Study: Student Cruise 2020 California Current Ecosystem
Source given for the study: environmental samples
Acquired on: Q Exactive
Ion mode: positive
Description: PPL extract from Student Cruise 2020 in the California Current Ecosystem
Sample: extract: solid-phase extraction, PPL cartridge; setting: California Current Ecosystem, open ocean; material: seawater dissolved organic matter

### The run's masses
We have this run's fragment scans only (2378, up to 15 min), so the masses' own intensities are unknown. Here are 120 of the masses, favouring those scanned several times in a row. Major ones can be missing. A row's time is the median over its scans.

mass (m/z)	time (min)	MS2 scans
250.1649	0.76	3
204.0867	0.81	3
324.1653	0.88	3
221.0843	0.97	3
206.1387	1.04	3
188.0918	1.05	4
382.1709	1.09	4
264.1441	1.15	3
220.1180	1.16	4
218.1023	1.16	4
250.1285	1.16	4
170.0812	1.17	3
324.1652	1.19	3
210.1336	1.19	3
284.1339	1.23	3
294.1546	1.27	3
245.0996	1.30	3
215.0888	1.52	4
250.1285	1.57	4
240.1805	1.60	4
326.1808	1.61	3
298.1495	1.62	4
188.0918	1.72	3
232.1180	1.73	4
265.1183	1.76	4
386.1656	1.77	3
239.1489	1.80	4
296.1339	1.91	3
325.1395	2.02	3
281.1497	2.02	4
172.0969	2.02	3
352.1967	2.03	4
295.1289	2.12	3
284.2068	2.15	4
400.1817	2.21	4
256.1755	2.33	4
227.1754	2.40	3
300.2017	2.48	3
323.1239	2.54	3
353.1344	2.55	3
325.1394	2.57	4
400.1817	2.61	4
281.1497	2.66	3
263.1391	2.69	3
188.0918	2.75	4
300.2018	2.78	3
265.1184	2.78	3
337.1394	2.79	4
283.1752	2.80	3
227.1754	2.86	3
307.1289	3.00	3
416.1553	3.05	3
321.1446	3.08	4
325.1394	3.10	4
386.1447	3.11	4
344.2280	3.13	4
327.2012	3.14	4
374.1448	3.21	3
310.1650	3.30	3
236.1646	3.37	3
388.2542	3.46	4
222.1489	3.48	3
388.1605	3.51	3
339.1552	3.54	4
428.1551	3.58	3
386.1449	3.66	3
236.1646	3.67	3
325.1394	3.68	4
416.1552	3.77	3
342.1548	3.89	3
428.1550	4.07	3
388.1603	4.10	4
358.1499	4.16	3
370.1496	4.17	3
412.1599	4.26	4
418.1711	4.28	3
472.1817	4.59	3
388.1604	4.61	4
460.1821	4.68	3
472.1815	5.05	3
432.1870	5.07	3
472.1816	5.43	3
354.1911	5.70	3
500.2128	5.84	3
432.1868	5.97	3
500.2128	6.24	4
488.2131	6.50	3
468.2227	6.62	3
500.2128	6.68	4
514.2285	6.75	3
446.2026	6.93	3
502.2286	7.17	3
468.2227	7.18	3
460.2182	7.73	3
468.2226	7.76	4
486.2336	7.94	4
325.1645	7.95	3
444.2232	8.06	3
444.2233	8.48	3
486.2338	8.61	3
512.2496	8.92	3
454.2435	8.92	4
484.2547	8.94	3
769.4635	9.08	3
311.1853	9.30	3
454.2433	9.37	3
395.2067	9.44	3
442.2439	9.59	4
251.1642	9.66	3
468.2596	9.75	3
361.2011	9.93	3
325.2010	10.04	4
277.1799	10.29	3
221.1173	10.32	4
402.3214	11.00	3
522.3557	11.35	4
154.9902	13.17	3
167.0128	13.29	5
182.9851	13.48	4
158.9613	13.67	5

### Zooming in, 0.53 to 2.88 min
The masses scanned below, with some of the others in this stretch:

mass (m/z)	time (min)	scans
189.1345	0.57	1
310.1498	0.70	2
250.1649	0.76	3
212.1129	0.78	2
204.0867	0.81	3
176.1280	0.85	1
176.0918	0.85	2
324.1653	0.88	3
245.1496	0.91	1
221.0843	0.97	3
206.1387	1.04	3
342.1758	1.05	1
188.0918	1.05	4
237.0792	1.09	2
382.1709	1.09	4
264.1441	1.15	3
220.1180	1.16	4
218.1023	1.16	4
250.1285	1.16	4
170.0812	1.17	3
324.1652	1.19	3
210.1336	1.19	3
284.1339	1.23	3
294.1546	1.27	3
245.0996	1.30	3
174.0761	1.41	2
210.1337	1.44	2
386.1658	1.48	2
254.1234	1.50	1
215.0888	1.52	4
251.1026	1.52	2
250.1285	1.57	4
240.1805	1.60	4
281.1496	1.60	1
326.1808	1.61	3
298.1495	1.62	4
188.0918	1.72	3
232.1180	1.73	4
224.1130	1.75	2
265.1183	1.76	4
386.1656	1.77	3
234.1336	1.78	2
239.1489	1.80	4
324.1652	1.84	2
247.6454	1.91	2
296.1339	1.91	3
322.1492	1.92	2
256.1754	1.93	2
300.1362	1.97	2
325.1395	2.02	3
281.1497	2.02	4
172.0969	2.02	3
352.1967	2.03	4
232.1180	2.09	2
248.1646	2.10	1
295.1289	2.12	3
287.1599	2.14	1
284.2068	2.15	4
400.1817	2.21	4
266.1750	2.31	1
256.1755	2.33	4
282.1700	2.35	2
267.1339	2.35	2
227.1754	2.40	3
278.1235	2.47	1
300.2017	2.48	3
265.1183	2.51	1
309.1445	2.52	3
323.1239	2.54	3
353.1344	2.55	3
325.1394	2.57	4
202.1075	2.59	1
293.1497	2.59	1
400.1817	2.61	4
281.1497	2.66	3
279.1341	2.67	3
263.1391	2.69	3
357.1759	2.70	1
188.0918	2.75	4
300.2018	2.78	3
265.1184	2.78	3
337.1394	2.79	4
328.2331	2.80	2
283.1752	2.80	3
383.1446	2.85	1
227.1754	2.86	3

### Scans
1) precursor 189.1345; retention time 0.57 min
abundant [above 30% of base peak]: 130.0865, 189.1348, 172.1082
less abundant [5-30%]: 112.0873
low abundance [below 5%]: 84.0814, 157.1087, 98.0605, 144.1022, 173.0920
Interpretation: Ion C7H17N4O2+, likely [M+H]+ of C7H16N4O2; structure open. (p = 0.97). Class: Carboxylic acids and derivatives.
Ranked candidates for C7H16N4O2 [M+H]+: Arginine methyl ester, COC(=O)C(N)CCCN=C(N)N, p=0.29; other, p=0.71
Peak assignments: 189.1348: C7H17N4O2+ (precursor); 172.1082: C7H14N3O2+ (NH3 lost); 130.0865: C6H12NO2+ (CH5N3 lost); 112.0873: C5H10N3+ (C2H7NO2 lost)

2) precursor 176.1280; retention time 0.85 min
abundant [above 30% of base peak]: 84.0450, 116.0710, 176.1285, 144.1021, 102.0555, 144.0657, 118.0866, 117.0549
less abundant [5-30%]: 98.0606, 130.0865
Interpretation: Ion C8H18NO3+, likely [M+H]+ of C8H17NO3; structure open. (p = 0.86).
Peak assignments: 176.1285: C8H18NO3+ (precursor); 144.1021: C7H14NO2+ (CH4O lost); 130.0865: C6H12NO2+ (C2H6O lost); 118.0866: C5H12NO2+ (C3H6O lost); 117.0549: C5H9O3+ (C3H9N lost); 116.0710: C5H10NO2+ (C3H8O lost); 102.0555: C4H8NO2+ (C4H10O lost); 98.0606: C5H8NO+; 84.0450: C4H6NO+

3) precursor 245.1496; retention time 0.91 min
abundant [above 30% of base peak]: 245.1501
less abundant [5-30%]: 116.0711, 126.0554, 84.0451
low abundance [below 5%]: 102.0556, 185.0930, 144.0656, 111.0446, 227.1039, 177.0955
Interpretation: Composition C11H21N2O4+; not identified further. (p = 0.99).
Peak assignments: 245.1501: C11H21N2O4+ (precursor); 185.0930: C8H13N2O3+ (C3H8O lost); 144.0656: C6H10NO3+; 126.0554: C6H8NO2+; 116.0711: C5H10NO2+; 111.0446: C6H7O2+; 102.0556: C4H8NO2+; 84.0451: C4H6NO+

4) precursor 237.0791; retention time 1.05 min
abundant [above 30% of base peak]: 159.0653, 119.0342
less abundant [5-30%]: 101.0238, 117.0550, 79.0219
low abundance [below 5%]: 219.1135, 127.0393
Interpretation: C9H17O5S+ fits the precursor's mass; [M+H]+ of C9H16O5S. Structure not assigned.
Peak assignments: 159.0653: C7H11O4+ (C2H6OS lost); 119.0342: C4H7O4+; 117.0550: C5H9O3+; 101.0238: C4H5O3+; 79.0219: C2H7OS+

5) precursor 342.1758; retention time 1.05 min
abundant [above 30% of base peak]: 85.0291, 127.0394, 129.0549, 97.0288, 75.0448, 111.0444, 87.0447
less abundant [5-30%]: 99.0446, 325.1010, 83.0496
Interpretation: Ion C13H28NO9+, likely [M+NH4]+ of C13H24O9; structure open. (p = 0.91). Class: Organooxygen compounds.
Peak assignments: 129.0549: C6H9O3+; 127.0394: C6H7O3+; 111.0444: C6H7O2+; 99.0446: C5H7O2+; 97.0288: C5H5O2+; 87.0447: C4H7O2+; 85.0291: C4H5O2+; 83.0496: C5H7O+; 75.0448: C3H7O2+

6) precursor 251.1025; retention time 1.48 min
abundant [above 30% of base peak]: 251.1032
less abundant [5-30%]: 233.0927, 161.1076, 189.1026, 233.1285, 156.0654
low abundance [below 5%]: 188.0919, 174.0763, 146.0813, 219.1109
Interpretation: Composition C12H15N2O4+; not identified further. (p = 0.99).
Peak assignments: 251.1032: C12H15N2O4+ (precursor); 233.0927: C12H13N2O3+ (H2O lost); 189.1026: C11H13N2O+ (CH2O3 lost); 174.0763: C7H12NO4+ (C5H3N lost); 161.1076: C10H13N2+ (C2H2O4 lost); 156.0654: C7H10NO3+ (C5H5NO lost); 146.0813: C6H12NO3+

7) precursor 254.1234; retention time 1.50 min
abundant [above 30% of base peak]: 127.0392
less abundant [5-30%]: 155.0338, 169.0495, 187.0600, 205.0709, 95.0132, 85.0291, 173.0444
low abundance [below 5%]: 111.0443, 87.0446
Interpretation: Ion C9H20NO7+, likely [M+NH4]+ of C9H16O7; structure open. (p = 0.97).
Peak assignments: 205.0709: C8H13O6+; 187.0600: C8H11O5+; 173.0444: C7H9O5+; 169.0495: C8H9O4+; 155.0338: C7H7O4+; 127.0392: C6H7O3+; 111.0443: C6H7O2+; 95.0132: C5H3O2+; 87.0446: C4H7O2+; 85.0291: C4H5O2+

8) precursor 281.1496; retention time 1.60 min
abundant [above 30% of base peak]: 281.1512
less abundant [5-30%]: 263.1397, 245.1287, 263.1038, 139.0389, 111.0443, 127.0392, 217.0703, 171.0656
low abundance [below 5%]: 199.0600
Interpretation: Composition C14H21N2O4+; not identified further. (p = 0.91).
Peak assignments: 281.1512: C14H21N2O4+ (precursor); 263.1397: C14H19N2O3+ (H2O lost); 245.1287: C14H17N2O2+ (2 H2O lost); 171.0656: C8H11O4+; 139.0389: C7H7O3+; 127.0392: C6H7O3+; 111.0443: C6H7O2+

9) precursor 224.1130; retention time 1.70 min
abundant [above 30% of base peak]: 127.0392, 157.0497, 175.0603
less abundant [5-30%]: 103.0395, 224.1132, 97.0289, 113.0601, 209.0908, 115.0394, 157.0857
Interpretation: Ion C8H18NO6+, likely [M+NH4]+ of C8H14O6; structure open. (p = 0.90).
Peak assignments: 224.1132: C8H18NO6+ (precursor); 175.0603: C7H11O5+; 157.0497: C7H9O4+; 127.0392: C6H7O3+; 115.0394: C5H7O3+; 113.0601: C6H9O2+; 103.0395: C4H7O3+; 97.0289: C5H5O2+

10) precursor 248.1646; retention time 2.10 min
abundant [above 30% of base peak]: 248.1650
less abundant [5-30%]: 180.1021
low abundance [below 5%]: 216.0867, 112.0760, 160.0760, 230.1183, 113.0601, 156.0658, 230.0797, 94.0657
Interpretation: Composition C15H22NO2+; not identified further. (p = 0.91).
Peak assignments: 248.1650: C15H22NO2+ (precursor); 180.1021: C10H14NO2+ (C5H8 lost); 160.0760: C10H10NO+ (C5H12O lost); 113.0601: C6H9O2+; 112.0760: C6H10NO+; 94.0657: C6H8N+

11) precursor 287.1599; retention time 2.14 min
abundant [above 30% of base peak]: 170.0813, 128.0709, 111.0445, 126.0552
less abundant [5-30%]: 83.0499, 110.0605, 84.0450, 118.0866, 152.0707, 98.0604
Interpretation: Composition C13H23N2O5+; not identified further. (p = 0.98).
Peak assignments: 170.0813: C8H12NO3+; 152.0707: C8H10NO2+; 128.0709: C6H10NO2+; 126.0552: C6H8NO2+; 118.0866: C5H12NO2+; 111.0445: C6H7O2+; 110.0605: C6H8NO+; 98.0604: C5H8NO+; 84.0450: C4H6NO+; 83.0499: C5H7O+

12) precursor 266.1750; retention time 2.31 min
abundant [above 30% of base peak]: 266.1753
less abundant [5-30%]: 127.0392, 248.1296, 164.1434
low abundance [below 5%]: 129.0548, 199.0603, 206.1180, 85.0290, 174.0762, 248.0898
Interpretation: Composition C15H24NO3+; not identified further. (p = 0.93).
Peak assignments: 266.1753: C15H24NO3+ (precursor); 206.1180: C12H16NO2+ (C3H8O lost); 164.1434: C11H18N+; 129.0548: C6H9O3+; 127.0392: C6H7O3+; 85.0290: C4H5O2+

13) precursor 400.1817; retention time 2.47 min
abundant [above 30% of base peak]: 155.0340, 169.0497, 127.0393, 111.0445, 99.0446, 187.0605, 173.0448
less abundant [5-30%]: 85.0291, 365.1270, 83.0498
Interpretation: Ion C15H30NO11+, likely [M+NH4]+ of C15H26O11; structure open. (p = 0.99). Class: Organooxygen compounds.
Peak assignments: 187.0605: C8H11O5+; 173.0448: C7H9O5+; 169.0497: C8H9O4+; 155.0340: C7H7O4+; 127.0393: C6H7O3+; 111.0445: C6H7O2+; 99.0446: C5H7O2+; 85.0291: C4H5O2+; 83.0498: C5H7O+

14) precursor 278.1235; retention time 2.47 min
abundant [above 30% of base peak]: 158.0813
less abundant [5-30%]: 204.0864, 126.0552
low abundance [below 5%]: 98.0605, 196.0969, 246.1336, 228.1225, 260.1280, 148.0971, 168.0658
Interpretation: Ion C11H20NO7+, likely [M+H]+ of C11H19NO7; structure open. (p = 0.95). Class: Carboxylic acids and derivatives.
Peak assignments: 204.0864: C8H14NO5+ (C3H6O2 lost); 196.0969: C10H14NO3+; 158.0813: C7H12NO3+; 126.0552: C6H8NO2+; 98.0605: C5H8NO+

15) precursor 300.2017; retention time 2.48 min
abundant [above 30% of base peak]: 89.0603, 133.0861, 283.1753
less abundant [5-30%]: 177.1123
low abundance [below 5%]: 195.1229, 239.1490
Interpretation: Hexaethylene glycol, OCCOCCOCCOCCOCCOCCO; C12H26O7, [M+NH4]+. No standard was run. (p = 0.95). Class: Organooxygen compounds.
Ranked candidates for C12H26O7 [M+NH4]+: Hexaethylene glycol, OCCOCCOCCOCCOCCOCCO, p=0.95; other, p=0.05
Peak assignments: 283.1753: C12H27O7+ (NH3 lost); 133.0861: C6H13O3+ from *CCOCCOCCO; 89.0603: C4H9O2+ from *CCOCCO

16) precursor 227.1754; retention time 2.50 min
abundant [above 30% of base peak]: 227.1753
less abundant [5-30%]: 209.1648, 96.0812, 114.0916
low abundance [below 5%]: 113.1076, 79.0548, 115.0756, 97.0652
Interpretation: Composition C12H23N2O2+; not identified further. (p = 0.99).
Peak assignments: 227.1753: C12H23N2O2+ (precursor); 209.1648: C12H21N2O+ (H2O lost); 115.0756: C6H11O2+; 114.0916: C6H12NO+; 113.1076: C6H13N2+; 96.0812: C6H10N+; 79.0548: C6H7+

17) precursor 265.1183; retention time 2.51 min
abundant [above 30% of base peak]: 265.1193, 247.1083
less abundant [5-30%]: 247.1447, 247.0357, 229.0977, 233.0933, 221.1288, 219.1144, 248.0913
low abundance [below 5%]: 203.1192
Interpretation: Composition C13H17N2O4+; not identified further. (p = 0.99).
Peak assignments: 265.1193: C13H17N2O4+ (precursor); 247.1083: C13H15N2O3+ (H2O lost); 233.0933: C12H13N2O3+ (CH4O lost); 229.0977: C13H13N2O2+ (2 H2O lost); 221.1288: C12H17N2O2+ (CO2 lost); 203.1192: C12H15N2O+ (CH2O3 lost)

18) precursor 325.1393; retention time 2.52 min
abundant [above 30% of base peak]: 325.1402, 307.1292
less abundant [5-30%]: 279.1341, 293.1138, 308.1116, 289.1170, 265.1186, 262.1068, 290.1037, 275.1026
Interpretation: Composition C15H21N2O6+; not identified further. (p = 0.99).
Peak assignments: 325.1402: C15H21N2O6+ (precursor); 307.1292: C15H19N2O5+ (H2O lost); 293.1138: C14H17N2O5+ (CH4O lost); 290.1037: C15H16NO5+ (H2O + NH3 lost); 279.1341: C14H19N2O4+ (CH2O2 lost); 275.1026: C14H15N2O4+; 265.1186: C13H17N2O4+ (C2H4O2 lost)

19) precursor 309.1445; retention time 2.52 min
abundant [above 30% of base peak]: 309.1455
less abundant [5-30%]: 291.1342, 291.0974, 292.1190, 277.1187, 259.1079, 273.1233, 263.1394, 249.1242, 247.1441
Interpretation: Composition C15H21N2O5+; not identified further. (p = 1.00).
Peak assignments: 309.1455: C15H21N2O5+ (precursor); 292.1190: C15H18NO5+ (NH3 lost); 291.1342: C15H19N2O4+ (H2O lost); 277.1187: C14H17N2O4+ (CH4O lost); 273.1233: C15H17N2O3+ (2 H2O lost); 263.1394: C14H19N2O3+ (CH2O2 lost); 259.1079: C14H15N2O3+; 249.1242: C13H17N2O3+ (C2H4O2 lost); 247.1441: C14H19N2O2+ (CH2O3 lost)

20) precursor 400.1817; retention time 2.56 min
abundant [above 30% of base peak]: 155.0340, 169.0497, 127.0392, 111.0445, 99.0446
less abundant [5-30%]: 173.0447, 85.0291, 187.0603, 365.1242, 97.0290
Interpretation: Ion C15H30NO11+, likely [M+NH4]+ of C15H26O11; structure open. (p = 0.99). Class: Organooxygen compounds.
Peak assignments: 187.0603: C8H11O5+; 173.0447: C7H9O5+; 169.0497: C8H9O4+; 155.0340: C7H7O4+; 127.0392: C6H7O3+; 111.0445: C6H7O2+; 99.0446: C5H7O2+; 97.0290: C5H5O2+; 85.0291: C4H5O2+

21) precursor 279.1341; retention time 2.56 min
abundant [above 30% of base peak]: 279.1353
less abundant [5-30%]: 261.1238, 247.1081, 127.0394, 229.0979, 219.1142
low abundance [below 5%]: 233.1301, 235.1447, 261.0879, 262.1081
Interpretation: Best ion formula, uncertain: C14H19N2O4+. (p = 0.79).
Peak assignments: 279.1353: C14H19N2O4+ (precursor); 262.1081: C14H16NO4+ (NH3 lost); 261.1238: C14H17N2O3+ (H2O lost); 247.1081: C13H15N2O3+ (CH4O lost); 235.1447: C13H19N2O2+ (CO2 lost); 229.0979: C13H13N2O2+; 219.1142: C12H15N2O2+ (C2H4O2 lost); 127.0394: C6H7O3+

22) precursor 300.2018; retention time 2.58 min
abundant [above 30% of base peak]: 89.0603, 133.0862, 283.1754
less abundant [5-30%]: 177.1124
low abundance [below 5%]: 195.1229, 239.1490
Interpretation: Hexaethylene glycol, OCCOCCOCCOCCOCCOCCO; C12H26O7, [M+NH4]+. No standard was run. (p = 0.95). Class: Organooxygen compounds.
Ranked candidates for C12H26O7 [M+NH4]+: Hexaethylene glycol, OCCOCCOCCOCCOCCOCCO, p=0.95; other, p=0.05
Peak assignments: 283.1754: C12H27O7+ (NH3 lost); 133.0862: C6H13O3+ from *CCOCCOCCO; 89.0603: C4H9O2+ from *CCOCCO

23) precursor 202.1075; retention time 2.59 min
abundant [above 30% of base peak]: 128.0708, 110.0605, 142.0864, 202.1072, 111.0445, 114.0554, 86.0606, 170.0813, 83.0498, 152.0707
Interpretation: Composition C9H16NO4+; not identified further. May be an in-source fragment. (p = 1.00).
Peak assignments: 202.1072: C9H16NO4+ (precursor); 170.0813: C8H12NO3+ (CH4O lost); 152.0707: C8H10NO2+; 142.0864: C7H12NO2+ (C2H4O2 lost); 128.0708: C6H10NO2+ (C3H6O2 lost); 114.0554: C5H8NO2+ (C4H8O2 lost); 111.0445: C6H7O2+ (C3H9NO2 lost); 110.0605: C6H8NO+ (C3H8O3 lost); 86.0606: C4H8NO+; 83.0498: C5H7O+

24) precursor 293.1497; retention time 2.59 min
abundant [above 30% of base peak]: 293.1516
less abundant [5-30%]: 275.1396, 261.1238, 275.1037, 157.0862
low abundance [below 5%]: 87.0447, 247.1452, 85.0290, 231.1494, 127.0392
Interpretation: Composition C15H21N2O4+; not identified further. (p = 0.97).
Peak assignments: 293.1516: C15H21N2O4+ (precursor); 275.1396: C15H19N2O3+ (H2O lost); 261.1238: C14H17N2O3+ (CH4O lost); 247.1452: C14H19N2O2+ (CH2O2 lost); 231.1494: C14H19N2O+ (CH2O3 lost); 157.0862: C8H13O3+; 127.0392: C6H7O3+; 87.0447: C4H7O2+; 85.0290: C4H5O2+

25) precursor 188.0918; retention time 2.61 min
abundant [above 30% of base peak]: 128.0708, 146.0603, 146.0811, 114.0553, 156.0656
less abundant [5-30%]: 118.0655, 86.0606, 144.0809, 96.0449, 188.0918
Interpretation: Composition C8H14NO4+; not identified further. (p = 1.00).
Peak assignments: 188.0918: C8H14NO4+ (precursor); 156.0656: C7H10NO3+ (CH4O lost); 146.0811: C6H12NO3+ (C2H2O lost); 128.0708: C6H10NO2+ (C2H4O2 lost); 114.0553: C5H8NO2+ (C3H6O2 lost); 96.0449: C5H6NO+ (C3H8O3 lost); 86.0606: C4H8NO+

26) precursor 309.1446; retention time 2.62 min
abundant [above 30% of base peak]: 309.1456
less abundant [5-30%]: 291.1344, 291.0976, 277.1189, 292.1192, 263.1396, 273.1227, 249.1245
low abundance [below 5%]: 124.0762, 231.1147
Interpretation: Composition C15H21N2O5+; not identified further. (p = 1.00).
Peak assignments: 309.1456: C15H21N2O5+ (precursor); 292.1192: C15H18NO5+ (NH3 lost); 291.1344: C15H19N2O4+ (H2O lost); 277.1189: C14H17N2O4+ (CH4O lost); 263.1396: C14H19N2O3+ (CH2O2 lost); 249.1245: C13H17N2O3+ (C2H4O2 lost); 124.0762: C7H10NO+

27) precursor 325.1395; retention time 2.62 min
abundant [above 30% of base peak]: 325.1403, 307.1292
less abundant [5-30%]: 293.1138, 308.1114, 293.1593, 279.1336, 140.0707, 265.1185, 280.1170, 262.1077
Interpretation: Composition C15H21N2O6+; not identified further. (p = 0.99).
Peak assignments: 325.1403: C15H21N2O6+ (precursor); 307.1292: C15H19N2O5+ (H2O lost); 293.1138: C14H17N2O5+ (CH4O lost); 265.1185: C13H17N2O4+ (C2H4O2 lost); 262.1077: C14H16NO4+ (CH5NO2 lost); 140.0707: C7H10NO2+

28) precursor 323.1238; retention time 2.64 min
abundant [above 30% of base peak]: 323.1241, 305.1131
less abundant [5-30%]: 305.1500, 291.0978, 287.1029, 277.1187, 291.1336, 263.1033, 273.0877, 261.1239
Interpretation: Composition C15H19N2O6+; not identified further. (p = 0.99).
Peak assignments: 323.1241: C15H19N2O6+ (precursor); 305.1131: C15H17N2O5+ (H2O lost); 291.0978: C14H15N2O5+ (CH4O lost); 287.1029: C15H15N2O4+ (2 H2O lost); 277.1187: C14H17N2O4+ (CH2O2 lost); 273.0877: C14H13N2O4+; 263.1033: C13H15N2O4+ (C2H4O2 lost); 261.1239: C14H17N2O3+ (CH2O3 lost)

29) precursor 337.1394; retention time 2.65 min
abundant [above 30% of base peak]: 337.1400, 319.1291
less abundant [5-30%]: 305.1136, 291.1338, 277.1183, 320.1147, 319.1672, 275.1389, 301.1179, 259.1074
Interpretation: Composition C16H21N2O6+; not identified further. (p = 0.99).
Peak assignments: 337.1400: C16H21N2O6+ (precursor); 319.1291: C16H19N2O5+ (H2O lost); 305.1136: C15H17N2O5+ (CH4O lost); 291.1338: C15H19N2O4+ (CH2O2 lost); 277.1183: C14H17N2O4+ (C2H4O2 lost); 275.1389: C15H19N2O3+ (CH2O3 lost); 259.1074: C14H15N2O3+ (C2H6O3 lost)

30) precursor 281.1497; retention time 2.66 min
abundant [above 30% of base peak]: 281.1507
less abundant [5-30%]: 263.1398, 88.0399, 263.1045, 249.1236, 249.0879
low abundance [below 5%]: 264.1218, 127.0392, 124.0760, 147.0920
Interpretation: Composition C14H21N2O4+; not identified further. (p = 0.91).
Peak assignments: 281.1507: C14H21N2O4+ (precursor); 263.1398: C14H19N2O3+ (H2O lost); 249.1236: C13H17N2O3+ (CH4O lost); 147.0920: C9H11N2+; 127.0392: C6H7O3+; 124.0760: C7H10NO+; 88.0399: C3H6NO2+

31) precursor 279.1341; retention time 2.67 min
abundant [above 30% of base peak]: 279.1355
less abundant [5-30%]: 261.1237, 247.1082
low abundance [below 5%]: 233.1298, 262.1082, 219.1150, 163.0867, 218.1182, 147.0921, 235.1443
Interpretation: Best ion formula, uncertain: C14H19N2O4+. (p = 0.79).
Peak assignments: 279.1355: C14H19N2O4+ (precursor); 262.1082: C14H16NO4+ (NH3 lost); 261.1237: C14H17N2O3+ (H2O lost); 247.1082: C13H15N2O3+ (CH4O lost); 235.1443: C13H19N2O2+ (CO2 lost); 233.1298: C13H17N2O2+ (CH2O2 lost); 218.1182: C13H16NO2+ (CH3NO2 lost); 163.0867: C9H11N2O+; 147.0921: C9H11N2+

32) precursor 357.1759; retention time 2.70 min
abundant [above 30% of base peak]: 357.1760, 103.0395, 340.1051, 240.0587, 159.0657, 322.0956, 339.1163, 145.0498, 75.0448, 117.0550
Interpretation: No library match. No confident formula. Small ions: 145.0498 C6H9O4+, 117.0550 C5H9O3+, 103.0395 C4H7O3+.

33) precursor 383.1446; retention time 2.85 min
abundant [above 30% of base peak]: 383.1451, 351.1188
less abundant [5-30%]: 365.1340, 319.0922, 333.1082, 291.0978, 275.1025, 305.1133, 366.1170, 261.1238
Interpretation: Ion C17H23N2O8+, likely [M+H]+ of C17H22N2O8; structure open. (p = 0.93).
Peak assignments: 383.1451: C17H23N2O8+ (precursor); 351.1188: C16H19N2O7+ (CH4O lost); 333.1082: C16H17N2O6+; 305.1133: C15H17N2O5+ (C2H6O3 lost); 291.0978: C14H15N2O5+ (C3H8O3 lost); 275.1025: C14H15N2O4+; 261.1238: C14H17N2O3+

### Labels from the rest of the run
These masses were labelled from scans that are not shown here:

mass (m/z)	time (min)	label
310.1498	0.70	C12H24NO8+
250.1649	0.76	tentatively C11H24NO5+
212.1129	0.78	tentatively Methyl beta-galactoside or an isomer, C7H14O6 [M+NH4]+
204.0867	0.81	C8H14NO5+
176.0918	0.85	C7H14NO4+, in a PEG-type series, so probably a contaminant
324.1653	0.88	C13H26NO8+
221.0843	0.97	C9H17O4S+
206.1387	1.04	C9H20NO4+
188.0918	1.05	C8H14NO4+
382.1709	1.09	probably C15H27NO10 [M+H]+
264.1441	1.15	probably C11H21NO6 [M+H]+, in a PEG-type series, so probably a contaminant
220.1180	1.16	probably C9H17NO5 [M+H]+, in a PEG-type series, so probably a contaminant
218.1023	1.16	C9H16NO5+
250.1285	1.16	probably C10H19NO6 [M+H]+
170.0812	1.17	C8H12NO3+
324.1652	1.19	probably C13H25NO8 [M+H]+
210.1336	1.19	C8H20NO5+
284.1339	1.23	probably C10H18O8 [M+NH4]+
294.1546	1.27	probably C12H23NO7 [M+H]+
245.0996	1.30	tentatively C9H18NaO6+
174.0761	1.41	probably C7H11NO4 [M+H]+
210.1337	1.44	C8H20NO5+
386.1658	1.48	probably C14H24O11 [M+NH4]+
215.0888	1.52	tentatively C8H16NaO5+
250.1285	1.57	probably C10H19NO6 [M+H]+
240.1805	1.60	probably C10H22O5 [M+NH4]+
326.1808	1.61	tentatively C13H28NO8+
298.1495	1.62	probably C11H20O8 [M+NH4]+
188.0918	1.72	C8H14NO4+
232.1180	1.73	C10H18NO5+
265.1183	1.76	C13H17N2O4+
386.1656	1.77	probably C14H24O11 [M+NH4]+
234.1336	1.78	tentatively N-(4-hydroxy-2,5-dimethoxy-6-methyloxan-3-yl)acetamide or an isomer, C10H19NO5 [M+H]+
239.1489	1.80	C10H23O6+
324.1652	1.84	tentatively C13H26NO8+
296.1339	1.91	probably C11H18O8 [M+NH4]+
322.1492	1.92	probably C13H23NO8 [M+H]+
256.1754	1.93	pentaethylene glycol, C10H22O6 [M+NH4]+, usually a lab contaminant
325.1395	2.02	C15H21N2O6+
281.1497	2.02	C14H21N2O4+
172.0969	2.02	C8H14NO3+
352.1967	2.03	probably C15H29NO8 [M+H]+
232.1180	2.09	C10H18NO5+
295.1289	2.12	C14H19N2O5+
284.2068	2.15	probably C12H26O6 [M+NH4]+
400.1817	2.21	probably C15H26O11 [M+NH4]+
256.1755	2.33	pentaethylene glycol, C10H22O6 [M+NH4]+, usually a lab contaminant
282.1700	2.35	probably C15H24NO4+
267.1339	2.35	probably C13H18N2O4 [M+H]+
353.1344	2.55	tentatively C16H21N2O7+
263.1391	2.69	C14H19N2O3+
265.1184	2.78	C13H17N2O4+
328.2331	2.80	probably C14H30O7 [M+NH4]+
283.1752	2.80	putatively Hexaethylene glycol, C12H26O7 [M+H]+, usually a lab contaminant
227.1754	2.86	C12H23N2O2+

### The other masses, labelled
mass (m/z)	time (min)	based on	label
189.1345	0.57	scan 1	probably C7H16N4O2 [M+H]+
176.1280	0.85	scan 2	probably C8H17NO3 [M+H]+
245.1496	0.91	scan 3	C11H21N2O4+
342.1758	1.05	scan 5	probably C13H24O9 [M+NH4]+
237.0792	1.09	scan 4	probably C9H16O5S [M+H]+
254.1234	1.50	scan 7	probably C9H16O7 [M+NH4]+
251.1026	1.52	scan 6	C12H15N2O4+
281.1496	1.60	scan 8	C14H21N2O4+
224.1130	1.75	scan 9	probably C8H14O6 [M+NH4]+
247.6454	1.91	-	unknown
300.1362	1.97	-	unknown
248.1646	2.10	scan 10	C15H22NO2+
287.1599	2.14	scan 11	C13H23N2O5+
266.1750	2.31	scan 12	C15H24NO3+
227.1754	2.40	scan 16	C12H23N2O2+
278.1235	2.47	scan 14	probably C11H19NO7 [M+H]+
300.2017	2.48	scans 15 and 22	Hexaethylene glycol, C12H26O7 [M+NH4]+, usually a lab contaminant
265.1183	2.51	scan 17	C13H17N2O4+
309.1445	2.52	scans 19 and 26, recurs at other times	C15H21N2O5+ (perhaps background, or a peak's tail)
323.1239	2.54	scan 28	C15H19N2O6+
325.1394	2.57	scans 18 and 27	C15H21N2O6+
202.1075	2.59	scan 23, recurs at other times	C9H16NO4+ (perhaps background, or a peak's tail)
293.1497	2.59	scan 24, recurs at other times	C15H21N2O4+ (perhaps background, or a peak's tail)
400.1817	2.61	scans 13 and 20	probably C15H26O11 [M+NH4]+
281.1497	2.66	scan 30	C14H21N2O4+
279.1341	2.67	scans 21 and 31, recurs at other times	tentatively C14H19N2O4+ (perhaps background, or a peak's tail)
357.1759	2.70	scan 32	unknown
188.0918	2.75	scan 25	C8H14NO4+
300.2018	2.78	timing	probably [M+NH4]+ of the molecule that gives 283.1752 (putatively Hexaethylene glycol), usually a lab contaminant
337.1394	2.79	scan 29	C16H21N2O6+
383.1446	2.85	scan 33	probably C17H22N2O8 [M+H]+

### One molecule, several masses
- At 2.80 min, 2 masses probably come from one molecule, putatively Hexaethylene glycol (C12H26O7), usually a lab contaminant: 283.1752 [M+H]+ and 300.2018 [M+NH4]+.